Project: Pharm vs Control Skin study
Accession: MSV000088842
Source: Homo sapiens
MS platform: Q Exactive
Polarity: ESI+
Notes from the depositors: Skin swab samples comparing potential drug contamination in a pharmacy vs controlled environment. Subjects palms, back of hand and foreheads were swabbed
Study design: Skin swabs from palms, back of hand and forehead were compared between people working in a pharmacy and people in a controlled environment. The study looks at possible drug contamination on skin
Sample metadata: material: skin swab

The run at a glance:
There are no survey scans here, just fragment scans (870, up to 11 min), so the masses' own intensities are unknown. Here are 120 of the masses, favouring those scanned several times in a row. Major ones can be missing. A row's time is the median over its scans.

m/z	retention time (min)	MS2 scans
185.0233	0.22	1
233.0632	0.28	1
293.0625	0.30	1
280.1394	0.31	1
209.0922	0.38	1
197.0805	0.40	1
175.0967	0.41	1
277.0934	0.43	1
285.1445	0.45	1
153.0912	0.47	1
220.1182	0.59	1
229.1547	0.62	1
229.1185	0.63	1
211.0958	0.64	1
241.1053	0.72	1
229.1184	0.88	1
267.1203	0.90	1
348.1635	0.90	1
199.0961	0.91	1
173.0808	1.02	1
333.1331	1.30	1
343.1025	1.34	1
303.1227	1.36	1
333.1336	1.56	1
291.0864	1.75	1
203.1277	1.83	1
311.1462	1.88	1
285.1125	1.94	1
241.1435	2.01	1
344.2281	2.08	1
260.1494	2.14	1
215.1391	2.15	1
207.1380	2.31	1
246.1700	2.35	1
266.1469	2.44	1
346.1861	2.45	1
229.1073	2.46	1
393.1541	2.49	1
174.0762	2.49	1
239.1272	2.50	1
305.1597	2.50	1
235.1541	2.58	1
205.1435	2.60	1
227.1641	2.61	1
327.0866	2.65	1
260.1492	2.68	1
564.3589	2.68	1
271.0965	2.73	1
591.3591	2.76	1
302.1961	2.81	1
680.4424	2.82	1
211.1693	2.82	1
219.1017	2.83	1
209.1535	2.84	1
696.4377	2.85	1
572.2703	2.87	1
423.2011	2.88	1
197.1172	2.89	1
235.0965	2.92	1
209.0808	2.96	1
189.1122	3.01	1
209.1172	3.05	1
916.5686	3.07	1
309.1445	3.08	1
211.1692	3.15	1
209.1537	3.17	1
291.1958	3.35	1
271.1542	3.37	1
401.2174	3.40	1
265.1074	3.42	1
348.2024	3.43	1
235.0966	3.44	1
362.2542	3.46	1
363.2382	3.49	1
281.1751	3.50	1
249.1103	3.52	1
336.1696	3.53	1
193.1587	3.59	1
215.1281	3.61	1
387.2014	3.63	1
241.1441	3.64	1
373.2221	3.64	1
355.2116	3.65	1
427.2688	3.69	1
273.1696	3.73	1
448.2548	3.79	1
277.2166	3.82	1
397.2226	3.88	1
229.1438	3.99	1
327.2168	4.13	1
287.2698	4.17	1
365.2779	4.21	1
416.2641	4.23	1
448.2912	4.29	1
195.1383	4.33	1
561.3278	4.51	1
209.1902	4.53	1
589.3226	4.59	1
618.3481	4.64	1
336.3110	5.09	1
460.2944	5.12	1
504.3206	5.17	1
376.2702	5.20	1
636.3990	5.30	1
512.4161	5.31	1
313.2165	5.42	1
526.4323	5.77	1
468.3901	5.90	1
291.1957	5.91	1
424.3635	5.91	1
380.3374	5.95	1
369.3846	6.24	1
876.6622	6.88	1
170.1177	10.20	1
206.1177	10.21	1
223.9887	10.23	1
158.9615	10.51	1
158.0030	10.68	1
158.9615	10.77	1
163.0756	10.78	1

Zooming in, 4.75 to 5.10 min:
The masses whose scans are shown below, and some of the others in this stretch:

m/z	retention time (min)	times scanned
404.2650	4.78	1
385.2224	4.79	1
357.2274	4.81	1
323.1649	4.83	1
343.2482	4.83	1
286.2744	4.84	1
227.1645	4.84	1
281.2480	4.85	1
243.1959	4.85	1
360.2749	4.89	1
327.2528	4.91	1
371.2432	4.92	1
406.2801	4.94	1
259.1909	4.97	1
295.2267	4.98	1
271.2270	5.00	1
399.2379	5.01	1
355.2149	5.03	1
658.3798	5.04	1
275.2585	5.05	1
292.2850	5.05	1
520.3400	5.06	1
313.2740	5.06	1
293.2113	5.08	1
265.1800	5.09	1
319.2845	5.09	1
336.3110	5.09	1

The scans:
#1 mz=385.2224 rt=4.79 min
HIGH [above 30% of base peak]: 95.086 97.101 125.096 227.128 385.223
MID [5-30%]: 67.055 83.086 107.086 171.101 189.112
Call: Formula candidates: C20H33O7+ 0.69. Under C20H33O7+: fragment formulas: 227.128 C12H19O4+, 189.112 C9H17O4+, 171.101 C9H15O3+, 125.096 C8H13O+, 107.086 C8H11+, 97.101 C7H13+, 95.086 C7H11+, 83.086 C6H11+, 67.055 C5H7+.

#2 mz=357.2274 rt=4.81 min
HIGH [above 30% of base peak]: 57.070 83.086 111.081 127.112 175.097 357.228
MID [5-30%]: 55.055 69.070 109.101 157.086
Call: Best ion formula, uncertain: C19H33O6+.
Assigned peaks: 55.055 C4H7+; 57.070 C4H9+; 69.070 C5H9+; 83.086 C6H11+; 109.101 C8H13+; 111.081 C7H11O+; 127.112 C8H15O+; 157.086 C8H13O3+; 175.097 C8H15O4+; 357.228 C19H33O6+ (precursor)

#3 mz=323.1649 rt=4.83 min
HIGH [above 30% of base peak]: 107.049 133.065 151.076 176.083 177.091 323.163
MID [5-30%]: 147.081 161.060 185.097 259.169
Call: Formula candidates: C21H23O3+ 0.83. Under C21H23O3+: assigned product ions: 185.097 C13H13O+, 177.091 C11H13O2+, 161.060 C10H9O2+, 151.076 C9H11O2+, 147.081 C10H11O+, 133.065 C9H9O+, 107.049 C7H7O+.

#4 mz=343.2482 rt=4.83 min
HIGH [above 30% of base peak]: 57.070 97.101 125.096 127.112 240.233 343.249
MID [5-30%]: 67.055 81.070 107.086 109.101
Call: Best ion formula, uncertain: C19H35O5+.
Assigned peaks: 57.070 C4H9+; 67.055 C5H7+; 81.070 C6H9+; 97.101 C7H13+; 107.086 C8H11+; 109.101 C8H13+; 125.096 C8H13O+; 127.112 C8H15O+; 343.249 C19H35O5+ (precursor)

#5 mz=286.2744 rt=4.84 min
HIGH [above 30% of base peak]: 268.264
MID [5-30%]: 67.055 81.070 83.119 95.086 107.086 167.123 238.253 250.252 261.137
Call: Likely formula C17H35NO2 ([M+H]+, ion C17H36NO2+). Likely class: Organooxygen compounds.
Assigned peaks: 67.055 C5H7+; 81.070 C6H9+; 95.086 C7H11+; 107.086 C8H11+; 238.253 C16H32N+; 268.264 C17H34NO+

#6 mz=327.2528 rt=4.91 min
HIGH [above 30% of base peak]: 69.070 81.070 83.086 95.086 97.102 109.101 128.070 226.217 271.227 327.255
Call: Best ion formula, uncertain: C19H35O4+. This scan alone may not settle the call.
Assigned peaks: 69.070 C5H9+; 81.070 C6H9+; 83.086 C6H11+; 95.086 C7H11+; 97.102 C7H13+; 109.101 C8H13+; 271.227 C16H31O3+; 327.255 C19H35O4+ (precursor)

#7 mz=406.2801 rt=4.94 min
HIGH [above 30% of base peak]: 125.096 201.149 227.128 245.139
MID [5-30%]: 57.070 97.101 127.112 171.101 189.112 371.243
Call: Best ion formula, uncertain: C20H40NO7+.
Assigned peaks: 57.070 C4H9+; 97.101 C7H13+; 125.096 C8H13O+; 127.112 C8H15O+; 171.101 C9H15O3+; 189.112 C9H17O4+; 201.149 C11H21O3+; 245.139 C12H21O5+; 371.243 C20H35O6+

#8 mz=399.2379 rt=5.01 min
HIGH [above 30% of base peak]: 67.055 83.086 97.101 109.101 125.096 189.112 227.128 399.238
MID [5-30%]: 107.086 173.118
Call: Likely formula C21H34O7 ([M+H]+, ion C21H35O7+).
Assigned peaks: 67.055 C5H7+; 83.086 C6H11+; 97.101 C7H13+; 107.086 C8H11+; 109.101 C8H13+; 125.096 C8H13O+; 173.118 C9H17O3+; 189.112 C9H17O4+; 227.128 C12H19O4+; 399.238 C21H35O7+ (precursor)

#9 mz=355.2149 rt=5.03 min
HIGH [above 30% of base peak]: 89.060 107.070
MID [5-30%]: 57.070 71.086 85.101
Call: [M+H]+ of C16H34O6S; probably 2-(2-dodecoxyethoxy)ethyl hydrogen sulfate, CCCCCCCCCCCCOCCOCCOS(=O)(=O)O or a near isomer. Likely class: Organic sulfuric acids and derivatives.
Assigned peaks: 57.070 C4H9+; 71.086 C5H11+; 85.101 C6H13+; 89.060 C4H9O2+; 107.070 C4H11O3+

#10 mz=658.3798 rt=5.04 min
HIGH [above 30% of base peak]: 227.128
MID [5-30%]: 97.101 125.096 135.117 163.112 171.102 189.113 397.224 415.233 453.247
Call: Likely formula C33H52O12 ([M+NH4]+, ion C33H56NO12+).
Assigned peaks: 97.101 C7H13+; 125.096 C8H13O+; 135.117 C10H15+; 163.112 C11H15O+; 171.102 C9H15O3+; 189.113 C9H17O4+; 227.128 C12H19O4+; 415.233 C21H35O8+

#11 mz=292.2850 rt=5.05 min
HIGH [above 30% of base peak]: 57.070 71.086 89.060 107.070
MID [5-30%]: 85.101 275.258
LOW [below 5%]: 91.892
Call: [M+NH4]+ of C16H34O3; a weak lead is 2-(2-dodecoxyethoxy)ethanol, CCCCCCCCCCCCOCCOCCO or something close to it. Likely class: Organooxygen compounds.
Assigned peaks: 57.070 C4H9+; 71.086 C5H11+; 85.101 C6H13+; 107.070 C4H11O3+; 275.258 C16H35O3+

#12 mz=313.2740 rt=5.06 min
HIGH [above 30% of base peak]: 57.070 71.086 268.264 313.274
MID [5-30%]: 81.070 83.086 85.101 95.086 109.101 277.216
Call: Ion formula C19H37O3+; adduct and structure open.
Assigned peaks: 57.070 C4H9+; 71.086 C5H11+; 81.070 C6H9+; 83.086 C6H11+; 85.101 C6H13+; 95.086 C7H11+; 109.101 C8H13+; 313.274 C19H37O3+ (precursor)

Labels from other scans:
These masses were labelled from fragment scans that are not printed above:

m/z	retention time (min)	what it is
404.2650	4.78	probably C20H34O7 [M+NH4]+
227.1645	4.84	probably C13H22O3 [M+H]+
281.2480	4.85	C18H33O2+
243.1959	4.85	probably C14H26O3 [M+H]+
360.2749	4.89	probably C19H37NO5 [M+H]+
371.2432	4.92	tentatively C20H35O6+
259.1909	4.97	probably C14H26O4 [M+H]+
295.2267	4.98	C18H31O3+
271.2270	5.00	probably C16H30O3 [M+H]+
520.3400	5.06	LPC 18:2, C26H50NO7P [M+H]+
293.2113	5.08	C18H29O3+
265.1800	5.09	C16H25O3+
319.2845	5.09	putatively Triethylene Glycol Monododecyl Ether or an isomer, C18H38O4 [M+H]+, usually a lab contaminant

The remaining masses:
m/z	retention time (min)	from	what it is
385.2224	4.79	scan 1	unknown
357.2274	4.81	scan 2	tentatively C19H33O6+
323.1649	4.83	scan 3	unknown
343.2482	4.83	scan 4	tentatively C19H35O5+
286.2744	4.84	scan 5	probably C17H35NO2 [M+H]+
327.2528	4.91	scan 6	tentatively C19H35O4+
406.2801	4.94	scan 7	tentatively C20H40NO7+
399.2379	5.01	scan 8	probably C21H34O7 [M+H]+
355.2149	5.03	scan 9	likely 2-(2-dodecoxyethoxy)ethyl hydrogen sulfate or an isomer, C16H34O6S [M+H]+, usually a lab contaminant
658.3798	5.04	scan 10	probably C33H52O12 [M+NH4]+
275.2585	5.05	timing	probably [M+H]+ of the molecule that gives 292.2850 (tentatively 2-(2-dodecoxyethoxy)ethanol or an isomer), usually a lab contaminant
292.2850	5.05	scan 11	tentatively 2-(2-dodecoxyethoxy)ethanol or an isomer, C16H34O3 [M+NH4]+, usually a lab contaminant
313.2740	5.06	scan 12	C19H37O3+
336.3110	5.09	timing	probably [M+NH4]+ of the molecule that gives 319.2845 (putatively Triethylene Glycol Monododecyl Ether or an isomer), usually a lab contaminant

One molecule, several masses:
- At 5.05 min, 2 masses probably come from one molecule, tentatively 2-(2-dodecoxyethoxy)ethanol or an isomer (C16H34O3), usually a lab contaminant: 292.2850 [M+NH4]+ and 275.2585 [M+H]+.
- At 5.09 min, 2 masses probably come from one molecule, putatively Triethylene Glycol Monododecyl Ether or an isomer (C18H38O4), usually a lab contaminant: 319.2845 [M+H]+ and 336.3110 [M+NH4]+.